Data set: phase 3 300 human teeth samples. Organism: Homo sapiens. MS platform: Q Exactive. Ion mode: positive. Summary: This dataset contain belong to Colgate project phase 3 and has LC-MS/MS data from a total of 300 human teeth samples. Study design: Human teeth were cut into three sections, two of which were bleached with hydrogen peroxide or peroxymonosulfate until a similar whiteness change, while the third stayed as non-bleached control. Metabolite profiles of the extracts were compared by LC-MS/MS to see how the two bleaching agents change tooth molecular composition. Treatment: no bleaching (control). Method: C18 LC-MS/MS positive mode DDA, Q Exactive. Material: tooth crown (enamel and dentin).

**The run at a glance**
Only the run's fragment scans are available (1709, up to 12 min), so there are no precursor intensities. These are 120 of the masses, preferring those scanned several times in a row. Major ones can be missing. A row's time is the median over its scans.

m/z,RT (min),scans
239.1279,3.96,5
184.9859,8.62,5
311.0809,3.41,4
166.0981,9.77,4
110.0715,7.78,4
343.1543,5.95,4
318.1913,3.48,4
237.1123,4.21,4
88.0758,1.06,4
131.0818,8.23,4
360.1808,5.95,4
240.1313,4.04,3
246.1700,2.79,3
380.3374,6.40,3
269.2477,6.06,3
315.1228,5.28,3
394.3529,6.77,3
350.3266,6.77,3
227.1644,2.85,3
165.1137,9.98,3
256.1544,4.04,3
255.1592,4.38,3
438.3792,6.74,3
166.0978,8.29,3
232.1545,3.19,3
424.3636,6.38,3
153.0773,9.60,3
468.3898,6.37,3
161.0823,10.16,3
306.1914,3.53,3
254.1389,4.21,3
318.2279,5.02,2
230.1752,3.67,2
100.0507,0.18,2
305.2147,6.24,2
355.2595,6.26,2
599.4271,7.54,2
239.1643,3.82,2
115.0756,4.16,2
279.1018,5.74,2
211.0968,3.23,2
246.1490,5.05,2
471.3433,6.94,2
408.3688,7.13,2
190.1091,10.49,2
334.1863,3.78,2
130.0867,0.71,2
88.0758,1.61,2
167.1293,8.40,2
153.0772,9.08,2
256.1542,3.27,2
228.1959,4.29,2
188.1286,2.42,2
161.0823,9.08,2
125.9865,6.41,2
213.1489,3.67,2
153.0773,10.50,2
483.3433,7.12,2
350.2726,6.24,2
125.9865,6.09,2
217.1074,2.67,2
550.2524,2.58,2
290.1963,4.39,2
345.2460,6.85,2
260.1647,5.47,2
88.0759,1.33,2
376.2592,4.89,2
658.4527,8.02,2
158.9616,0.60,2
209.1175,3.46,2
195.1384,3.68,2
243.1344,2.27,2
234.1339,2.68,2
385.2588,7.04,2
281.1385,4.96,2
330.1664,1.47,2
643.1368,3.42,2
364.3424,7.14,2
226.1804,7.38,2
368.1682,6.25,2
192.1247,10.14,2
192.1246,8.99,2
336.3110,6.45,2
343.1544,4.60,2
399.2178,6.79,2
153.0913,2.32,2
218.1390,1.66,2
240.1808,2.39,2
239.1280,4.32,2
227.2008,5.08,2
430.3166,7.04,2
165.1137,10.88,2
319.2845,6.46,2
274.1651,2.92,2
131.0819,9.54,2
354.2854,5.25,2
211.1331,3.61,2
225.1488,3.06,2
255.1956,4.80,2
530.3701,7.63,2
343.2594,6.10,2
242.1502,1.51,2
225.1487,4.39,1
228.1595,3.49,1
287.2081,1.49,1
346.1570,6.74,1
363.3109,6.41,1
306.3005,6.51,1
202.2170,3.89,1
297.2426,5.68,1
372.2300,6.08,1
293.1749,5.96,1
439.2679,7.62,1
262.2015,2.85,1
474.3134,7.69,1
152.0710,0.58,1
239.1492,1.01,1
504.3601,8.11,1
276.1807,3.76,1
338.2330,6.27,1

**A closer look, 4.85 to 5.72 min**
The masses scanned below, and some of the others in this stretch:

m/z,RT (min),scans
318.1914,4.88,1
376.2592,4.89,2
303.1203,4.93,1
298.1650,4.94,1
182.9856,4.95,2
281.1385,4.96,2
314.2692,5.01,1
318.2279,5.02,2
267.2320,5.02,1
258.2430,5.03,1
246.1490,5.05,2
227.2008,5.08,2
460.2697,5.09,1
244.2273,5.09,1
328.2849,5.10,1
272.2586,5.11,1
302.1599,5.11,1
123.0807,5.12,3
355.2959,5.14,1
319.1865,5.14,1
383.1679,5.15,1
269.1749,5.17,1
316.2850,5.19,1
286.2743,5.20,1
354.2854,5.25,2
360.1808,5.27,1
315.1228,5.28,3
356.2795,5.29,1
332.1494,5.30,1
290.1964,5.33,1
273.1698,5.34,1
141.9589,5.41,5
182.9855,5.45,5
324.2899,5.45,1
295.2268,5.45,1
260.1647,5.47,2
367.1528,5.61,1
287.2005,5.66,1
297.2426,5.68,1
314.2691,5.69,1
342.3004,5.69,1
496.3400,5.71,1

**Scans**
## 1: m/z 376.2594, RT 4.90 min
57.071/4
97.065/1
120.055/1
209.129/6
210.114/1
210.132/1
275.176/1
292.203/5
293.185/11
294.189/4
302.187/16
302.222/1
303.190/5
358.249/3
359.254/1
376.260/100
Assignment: [M+H]+ of C21H33N3O3; best candidate, uncertain: CC(C)(C)C(=O)Nc1cc(NC(=O)C(C)(C)C)cc(NC(=O)C(C)(C)C)c1. Estimated probability 0.58. Class: Benzene and substituted derivatives. A better scan would help confirm this.
Structure candidates for C21H33N3O3 [M+H]+, most likely first:
  CC(C)(C)C(=O)Nc1cc(NC(=O)C(C)(C)C)cc(NC(=O)C(C)(C)C)c1 (0.58)
  N-[3,5-bis(2-methylbutanoylamino)phenyl]-2-methylbutanamide, CCC(C)C(=O)Nc1cc(NC(=O)C(C)CC)cc(NC(=O)C(C)CC)c1 (0.04)
  CC(C)(C)C(=O)Nc1ccc(NC(=O)C(C)(C)C)c(NC(=O)C(C)(C)C)c1 (0.03)
  none of these (0.35)
Peaks:
  376.260: precursor
  358.249: C21H32N3O2+ loss of H2O
  302.187: C17H24N3O2+ loss of C4H10O
  292.203: C16H26N3O2+ loss of C5H8O
  275.176: C16H23N2O2+
  209.129: C11H17N2O2+
  120.055: C6H6N3+
  97.065: C6H9O+
  57.071: C4H9+

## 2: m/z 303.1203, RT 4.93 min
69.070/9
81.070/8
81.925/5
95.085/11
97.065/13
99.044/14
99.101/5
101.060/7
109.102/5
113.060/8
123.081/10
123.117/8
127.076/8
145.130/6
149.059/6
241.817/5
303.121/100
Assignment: Ion formula probably C15H20NaO5+. Estimated probability 0.81.
Structure candidates for C15H20O5 [M+Na]+, most likely first:
  diethyl 2-[(4-methoxyphenyl)methyl]propanedioate, CCOC(=O)C(Cc1ccc(OC)cc1)C(=O)OCC (0.14)
  butyl (E)-3-(4-hydroxy-3,5-dimethoxyphenyl)prop-2-enoate, CCCCOC(=O)C=Cc1cc(OC)c(O)c(OC)c1 (0.06)
  diethyl 2-[(3-methoxyphenyl)methyl]propanedioate, CCOC(=O)C(Cc1cccc(OC)c1)C(=O)OCC (0.03)
  none of these (0.77)
Peaks:
  303.121: precursor
  149.059: C9H9O2+
  127.076: C7H11O2+
  123.117: C9H15+
  123.081: C8H11O+
  113.060: C6H9O2+
  109.102: C8H13+
  101.060: C5H9O2+
  99.044: C5H7O2+
  97.065: C6H9O+
  95.085: C7H11+
  81.070: C6H9+
  69.070: C5H9+

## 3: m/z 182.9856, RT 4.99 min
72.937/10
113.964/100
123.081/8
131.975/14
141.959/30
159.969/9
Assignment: Likely inorganic or metal-containing ion. Estimated probability 0.80.

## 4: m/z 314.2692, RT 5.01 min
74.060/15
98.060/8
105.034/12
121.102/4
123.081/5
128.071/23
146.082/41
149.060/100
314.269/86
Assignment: Ion formula C18H36NO3+; adduct and structure open.

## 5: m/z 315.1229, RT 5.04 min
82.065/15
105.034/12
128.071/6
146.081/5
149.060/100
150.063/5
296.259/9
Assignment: Likely Diethylene glycol dibenzoate, O=C(OCCOCCOC(=O)c1ccccc1)c1ccccc1 (C18H18O5, [M+H]+). Estimated probability 0.81.
Structure candidates for C18H18O5 [M+H]+, most likely first:
  Diethylene glycol dibenzoate, O=C(OCCOCCOC(=O)c1ccccc1)c1ccccc1 (0.81)
  none of these (0.19)
Peaks:
  149.060: C9H9O2+ (*CCOC(=O)c1ccccc1)
  105.034: C7H5O+ benzoyl

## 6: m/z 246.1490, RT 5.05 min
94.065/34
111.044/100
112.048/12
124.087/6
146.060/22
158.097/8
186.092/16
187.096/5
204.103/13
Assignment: C15H20NO2+; most likely C15H19NO2 as [M+H]+. No structure assigned. Estimated probability 0.81.
Peaks:
  204.103: C12H14NO2+ loss of C3H6
  186.092: C12H12NO+ loss of C3H8O
  158.097: C11H12N+ loss of C4H8O2
  146.060: C9H8NO+
  111.044: C6H7O2+
  94.065: C6H8N+

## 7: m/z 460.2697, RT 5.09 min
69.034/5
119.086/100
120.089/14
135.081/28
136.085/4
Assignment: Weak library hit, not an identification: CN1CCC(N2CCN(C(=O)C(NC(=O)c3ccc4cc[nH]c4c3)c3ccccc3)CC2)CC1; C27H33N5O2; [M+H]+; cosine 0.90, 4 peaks. Formula: undetermined. Low-mass fragments fit 135.081 C9H11O+, 119.086 C9H11+.

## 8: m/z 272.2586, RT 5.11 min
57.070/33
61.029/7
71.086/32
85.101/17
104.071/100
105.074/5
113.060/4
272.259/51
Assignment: Likely 2-(Dodecyldimethylammonio)acetate, CCCCCCCCCCCC[N+](C)(C)CC(=O)[O-] or a close isomer (C16H33NO2, [M+H]+). Estimated probability 0.77. Class: Carboxylic acids and derivatives.
Peaks:
  272.259: precursor
  113.060: C6H9O2+
  104.071: C4H10NO2+
  85.101: C6H13+
  71.086: C5H11+
  61.029: C2H5O2+
  57.070: C4H9+

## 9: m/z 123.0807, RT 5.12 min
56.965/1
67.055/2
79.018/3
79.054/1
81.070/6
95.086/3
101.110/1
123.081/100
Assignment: C8H11O+; most likely C8H10O as [M+H]+. No structure assigned. Estimated probability 0.85.
Structure candidates for C8H10O [M+H]+, most likely first:
  2-Phenylethanol, OCCc1ccccc1 (0.05)
  2-Methylbenzyl alcohol, Cc1ccccc1CO (0.04)
  2,6-Xylenol, Cc1cccc(C)c1O (0.04)
  1-Phenylethanol, CC(O)c1ccccc1 (0.03)
  none of these (0.84)
Peaks:
  123.081: precursor
  95.086: C7H11+ loss of CO
  81.070: C6H9+ loss of C2H2O
  79.054: C6H7+ loss of C2H4O
  79.018: C5H3O+ loss of C3H8
  67.055: C5H7+ loss of C3H4O

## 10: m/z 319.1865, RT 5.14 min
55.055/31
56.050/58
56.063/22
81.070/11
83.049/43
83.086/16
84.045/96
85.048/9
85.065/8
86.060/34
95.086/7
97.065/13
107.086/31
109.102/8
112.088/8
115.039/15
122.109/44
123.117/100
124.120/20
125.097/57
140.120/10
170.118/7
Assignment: C14H27N2O6+; most likely C14H23NO6 as [M+NH4]+. No structure assigned. This ion alone may not settle the call. Estimated probability 0.83.
Peaks:
  170.118: C9H16NO2+
  125.097: C8H13O+
  123.117: C9H15+
  115.039: C5H7O3+
  109.102: C8H13+
  107.086: C8H11+
  97.065: C6H9O+
  95.086: C7H11+
  86.060: C4H8NO+
  85.065: C5H9O+
  84.045: C4H6NO+
  83.086: C6H11+
  83.049: C5H7O+
  81.070: C6H9+
  56.050: C3H6N+
  55.055: C4H7+

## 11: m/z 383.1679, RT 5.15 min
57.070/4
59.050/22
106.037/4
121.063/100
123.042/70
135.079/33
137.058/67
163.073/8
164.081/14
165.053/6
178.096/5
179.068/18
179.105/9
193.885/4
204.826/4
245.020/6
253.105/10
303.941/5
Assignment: C17H28NaO8+; most likely C17H28O8 as [M+Na]+. No structure assigned. A better scan would help confirm this. Estimated probability 0.82.
Peaks:
  253.105: C11H18NaO5+
  179.105: C9H16NaO2+
  179.068: C8H12NaO3+
  165.053: C7H10NaO3+
  163.073: C8H12NaO2+
  137.058: C6H10NaO2+
  135.079: C7H12NaO+
  123.042: C5H8NaO2+
  121.063: C6H10NaO+
  59.050: C3H7O+
  57.070: C4H9+

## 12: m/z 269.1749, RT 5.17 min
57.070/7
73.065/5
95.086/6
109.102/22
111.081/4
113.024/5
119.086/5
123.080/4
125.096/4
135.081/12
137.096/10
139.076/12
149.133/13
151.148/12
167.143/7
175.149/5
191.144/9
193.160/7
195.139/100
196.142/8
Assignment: C15H25O4+; most likely C15H24O4 as [M+H]+. No structure assigned. Estimated probability 0.90.
Peaks:
  195.139: C12H19O2+ loss of C3H6O2
  193.160: C13H21O+ loss of C2H4O3
  191.144: C13H19O+ loss of C2H6O3
  175.149: C13H19+ loss of C2H6O4
  167.143: C11H19O+
  151.148: C11H19+
  149.133: C11H17+
  139.076: C8H11O2+
  137.096: C9H13O+
  135.081: C9H11O+
  125.096: C8H13O+
  123.080: C8H11O+
  119.086: C9H11+
  113.024: C5H5O3+
  111.081: C7H11O+
  109.102: C8H13+
  95.086: C7H11+
  73.065: C4H9O+
  57.070: C4H9+

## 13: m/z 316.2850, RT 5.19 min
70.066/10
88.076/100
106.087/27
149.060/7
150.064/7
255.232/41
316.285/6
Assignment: Likely N,N-bis(2-hydroxyethyl)tetradecanamide, CCCCCCCCCCCCCC(=O)N(CCO)CCO or a close isomer (C18H37NO3, [M+H]+). Estimated probability 0.71. Class: Fatty Acyls.
Peaks:
  316.285: precursor
  255.232: C16H31O2+ loss of C2H7NO
  106.087: C4H12NO2+
  88.076: C4H10NO+
  70.066: C4H8N+

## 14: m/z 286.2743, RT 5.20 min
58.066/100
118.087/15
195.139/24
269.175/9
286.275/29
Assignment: C17H36NO2+; most likely C17H35NO2 as [M+H]+. No structure assigned. Estimated probability 0.80.
Peaks:
  286.275: precursor
  118.087: C5H12NO2+
  58.066: C3H8N+

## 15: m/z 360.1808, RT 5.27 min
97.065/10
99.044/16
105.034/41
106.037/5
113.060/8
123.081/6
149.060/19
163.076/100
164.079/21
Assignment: Likely Di(propylene glycol) dibenzoate, CC(COCC(C)OC(=O)c1ccccc1)OC(=O)c1ccccc1 or a close isomer (C20H22O5, [M+NH4]+). Estimated probability 0.75. Class: Benzene and substituted derivatives.
Structure candidates for C20H22O5 [M+NH4]+, most likely first:
  Di(propylene glycol) dibenzoate, CC(COCC(C)OC(=O)c1ccccc1)OC(=O)c1ccccc1 (0.30)
  2-(2-benzoyloxypropoxy)propyl benzoate, CC(COC(=O)c1ccccc1)OCC(C)OC(=O)c1ccccc1 (0.11)
  2-(1-benzoyloxypropan-2-yloxy)propyl benzoate, CC(COC(=O)c1ccccc1)OC(C)COC(=O)c1ccccc1 (0.04)
  3-(3-benzoyloxypropoxy)propyl benzoate, O=C(OCCCOCCCOC(=O)c1ccccc1)c1ccccc1 (0.04)
  none of these (0.51)
Peaks:
  163.076: C10H11O2+
  149.060: C9H9O2+
  123.081: C8H11O+
  113.060: C6H9O2+
  105.034: C7H5O+
  99.044: C5H7O2+
  97.065: C6H9O+

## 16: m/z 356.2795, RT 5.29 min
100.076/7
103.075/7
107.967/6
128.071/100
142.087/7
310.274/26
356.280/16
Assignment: Likely 1-(3-dodecoxy-3-oxopropyl)pyrrolidine-2-carboxylic acid, CCCCCCCCCCCCOC(=O)CCN1CCCC1C(=O)O or a close isomer (C20H37NO4, [M+H]+). Estimated probability 0.71. Class: Carboxylic acids and derivatives.
Peaks:
  356.280: precursor
  310.274: C19H36NO2+ loss of CH2O2
  142.087: C7H12NO2+
  128.071: C6H10NO2+
  103.075: C5H11O2+
  100.076: C5H10NO+

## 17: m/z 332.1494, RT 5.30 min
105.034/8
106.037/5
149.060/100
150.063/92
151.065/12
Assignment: This mass peaks at the same time as that of scan 5, and the two masses fit one molecule, C18H18O5, as [M+H]+ there and [M+NH4]+ here. The ion is then C18H22NO5+.

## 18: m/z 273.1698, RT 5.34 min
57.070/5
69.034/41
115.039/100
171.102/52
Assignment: [M+H]+ of C14H24O5; best candidate, uncertain: dibutyl oxolane-2,5-dicarboxylate, CCCCOC(=O)C1CCC(C(=O)OCCCC)O1. Estimated probability 0.54.
Structure candidates for C14H24O5 [M+H]+, most likely first:
  dibutyl oxolane-2,5-dicarboxylate, CCCCOC(=O)C1CCC(C(=O)OCCCC)O1 (0.54)
  bis(2-methylpropyl) oxolane-2,5-dicarboxylate, CC(C)COC(=O)C1CCC(C(=O)OCC(C)C)O1 (0.06)
  none of these (0.40)
Peaks:
  171.102: C9H15O3+
  115.039: C5H7O3+
  69.034: C4H5O+
  57.070: C4H9+

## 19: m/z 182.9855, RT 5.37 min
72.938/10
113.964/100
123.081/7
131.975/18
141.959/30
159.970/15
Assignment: Likely inorganic or metal-containing ion. Estimated probability 0.80.

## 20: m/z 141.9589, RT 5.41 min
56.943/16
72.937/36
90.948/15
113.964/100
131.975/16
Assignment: Likely inorganic or metal-containing ion. Estimated probability 0.80.

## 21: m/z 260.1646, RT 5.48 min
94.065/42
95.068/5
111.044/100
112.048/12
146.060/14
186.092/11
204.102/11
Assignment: C16H22NO2+; most likely C16H21NO2 as [M+H]+. No structure assigned. Estimated probability 0.87. Class: Benzene and substituted derivatives.
Peaks:
  204.102: C12H14NO2+ loss of C4H8
  186.092: C12H12NO+ loss of C4H10O
  146.060: C9H8NO+
  111.044: C6H7O2+
  94.065: C6H8N+

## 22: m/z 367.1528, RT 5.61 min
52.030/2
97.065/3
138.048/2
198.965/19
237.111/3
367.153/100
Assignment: Ion formula probably C20H24NaO5+. This ion alone may not settle the call.

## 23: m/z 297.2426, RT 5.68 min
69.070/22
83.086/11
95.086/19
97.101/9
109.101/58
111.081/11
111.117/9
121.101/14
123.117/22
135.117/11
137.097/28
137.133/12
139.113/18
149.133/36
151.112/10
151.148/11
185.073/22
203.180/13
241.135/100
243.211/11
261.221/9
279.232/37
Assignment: C18H33O3+; most likely C18H32O3 as [M+H]+. No structure assigned. Estimated probability 0.74.
Peaks:
  279.232: C18H31O2+ loss of H2O
  261.221: C18H29O+ loss of 2 H2O
  243.211: C18H27+ loss of 3 H2O
  203.180: C15H23+
  151.148: C11H19+
  151.112: C10H15O+
  149.133: C11H17+
  139.113: C9H15O+
  137.133: C10H17+
  137.097: C9H13O+
  135.117: C10H15+
  123.117: C9H15+
  121.101: C9H13+
  111.117: C8H15+
  111.081: C7H11O+
  109.101: C8H13+
  97.101: C7H13+
  95.086: C7H11+
  83.086: C6H11+
  69.070: C5H9+

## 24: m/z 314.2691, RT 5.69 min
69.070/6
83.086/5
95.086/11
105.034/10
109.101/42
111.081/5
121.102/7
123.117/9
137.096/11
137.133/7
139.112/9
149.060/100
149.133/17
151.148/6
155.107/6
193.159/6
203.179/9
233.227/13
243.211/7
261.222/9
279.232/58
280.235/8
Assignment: Elutes with scan 23, and together they fit one molecule, C18H32O3, as [M+H]+ there and [M+NH4]+ here. That would make the ion C18H36NO3+.
Peaks:
  279.232: C18H31O2+ loss of H2O + NH3
  261.222: C18H29O+ loss of 2 H2O + NH3
  243.211: C18H27+
  233.227: C17H29+
  203.179: C15H23+
  155.107: C9H15O2+
  151.148: C11H19+
  149.133: C11H17+
  139.112: C9H15O+
  137.133: C10H17+
  137.096: C9H13O+
  123.117: C9H15+
  121.102: C9H13+
  111.081: C7H11O+
  109.101: C8H13+
  105.034: C7H5O+
  95.086: C7H11+
  83.086: C6H11+
  69.070: C5H9+

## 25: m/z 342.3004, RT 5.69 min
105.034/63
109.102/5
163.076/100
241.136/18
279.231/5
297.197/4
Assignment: Ion formula probably C20H40NO3+.

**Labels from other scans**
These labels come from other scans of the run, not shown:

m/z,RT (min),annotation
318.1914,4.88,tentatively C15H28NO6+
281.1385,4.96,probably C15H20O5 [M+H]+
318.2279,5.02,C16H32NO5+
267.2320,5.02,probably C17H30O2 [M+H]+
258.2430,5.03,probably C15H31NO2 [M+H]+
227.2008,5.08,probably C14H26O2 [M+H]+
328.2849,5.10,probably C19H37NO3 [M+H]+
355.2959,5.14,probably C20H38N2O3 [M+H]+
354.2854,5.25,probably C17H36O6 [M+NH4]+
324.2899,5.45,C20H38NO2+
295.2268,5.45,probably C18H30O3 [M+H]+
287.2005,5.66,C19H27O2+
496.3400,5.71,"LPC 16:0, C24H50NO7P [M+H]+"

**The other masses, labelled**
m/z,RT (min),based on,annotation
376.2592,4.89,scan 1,"tentatively CC(C)(C)C(=O)Nc1cc(NC(=O)C(C)(C)C)cc(NC(=O)C(C)(C)C)c1, C21H33N3O3 [M+H]+, usually a lab contaminant"
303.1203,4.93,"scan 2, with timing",probably [M+Na]+ of the molecule that gives 281.1385 (C15H20O5)
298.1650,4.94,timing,probably [M+NH4]+ of the molecule that gives 281.1385 (C15H20O5)
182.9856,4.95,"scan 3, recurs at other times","probably an inorganic or metal-containing ion (perhaps background, or a peak's tail)"
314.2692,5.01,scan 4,probably C18H36NO3+
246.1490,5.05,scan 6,probably C15H19NO2 [M+H]+
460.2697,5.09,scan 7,unassigned
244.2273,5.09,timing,probably [M+NH4]+ of the molecule that gives 227.2008 (C14H26O2)
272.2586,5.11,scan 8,"likely 2-(Dodecyldimethylammonio)acetate or an isomer, C16H33NO2 [M+H]+, usually a lab contaminant"
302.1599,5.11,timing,probably [M+H]+ of the molecule that gives 319.1865 (C14H23NO6)
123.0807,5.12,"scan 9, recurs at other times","probably C8H10O [M+H]+ (perhaps background, or a peak's tail)"
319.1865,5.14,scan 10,probably C14H23NO6 [M+NH4]+
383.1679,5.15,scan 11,probably C17H28O8 [M+Na]+
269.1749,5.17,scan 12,probably C15H24O4 [M+H]+
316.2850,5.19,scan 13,"likely N,N-bis(2-hydroxyethyl)tetradecanamide or an isomer, C18H37NO3 [M+H]+, usually a lab contaminant"
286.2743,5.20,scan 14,probably C17H35NO2 [M+H]+
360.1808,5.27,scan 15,"likely Di(propylene glycol) dibenzoate or an isomer, C20H22O5 [M+NH4]+, usually a lab contaminant"
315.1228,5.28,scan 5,"likely Diethylene glycol dibenzoate, C18H18O5 [M+H]+, usually a lab contaminant"
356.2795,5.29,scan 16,"likely 1-(3-dodecoxy-3-oxopropyl)pyrrolidine-2-carboxylic acid or an isomer, C20H37NO4 [M+H]+, usually a lab contaminant"
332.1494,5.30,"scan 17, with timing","probably [M+NH4]+ of the molecule that gives 315.1228 (likely Diethylene glycol dibenzoate), usually a lab contaminant"
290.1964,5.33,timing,"probably [M+NH4]+ of the molecule that gives 273.1698 (tentatively dibutyl oxolane-2,5-dicarboxylate)"
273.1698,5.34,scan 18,"tentatively dibutyl oxolane-2,5-dicarboxylate, C14H24O5 [M+H]+"
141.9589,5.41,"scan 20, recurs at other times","probably an inorganic or metal-containing ion (perhaps background, or a peak's tail)"
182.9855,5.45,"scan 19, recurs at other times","probably an inorganic or metal-containing ion (perhaps background, or a peak's tail)"
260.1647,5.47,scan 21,probably C16H21NO2 [M+H]+
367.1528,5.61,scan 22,tentatively C20H24NaO5+
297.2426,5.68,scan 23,probably C18H32O3 [M+H]+
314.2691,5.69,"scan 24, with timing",probably [M+NH4]+ of the molecule that gives 297.2426 (C18H32O3)
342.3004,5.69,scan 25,tentatively C20H40NO3+

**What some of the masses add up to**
- At 4.96 min, 3 masses probably come from one molecule, C15H20O5: 281.1385 [M+H]+, 303.1203 [M+Na]+ and 298.1650 [M+NH4]+.
- At 5.08 min, 2 masses probably come from one molecule, C14H26O2: 227.2008 [M+H]+ and 244.2273 [M+NH4]+.
- At 5.14 min, 2 masses probably come from one molecule, C14H23NO6: 319.1865 [M+NH4]+ and 302.1599 [M+H]+.
- At 5.28 min, 2 masses probably come from one molecule, likely Diethylene glycol dibenzoate (C18H18O5), usually a lab contaminant: 315.1228 [M+H]+ and 332.1494 [M+NH4]+.
- At 5.34 min, 2 masses probably come from one molecule, tentatively dibutyl oxolane-2,5-dicarboxylate (C14H24O5): 273.1698 [M+H]+ and 290.1964 [M+NH4]+.
- At 5.68 min, 2 masses probably come from one molecule, C18H32O3: 297.2426 [M+H]+ and 314.2691 [M+NH4]+.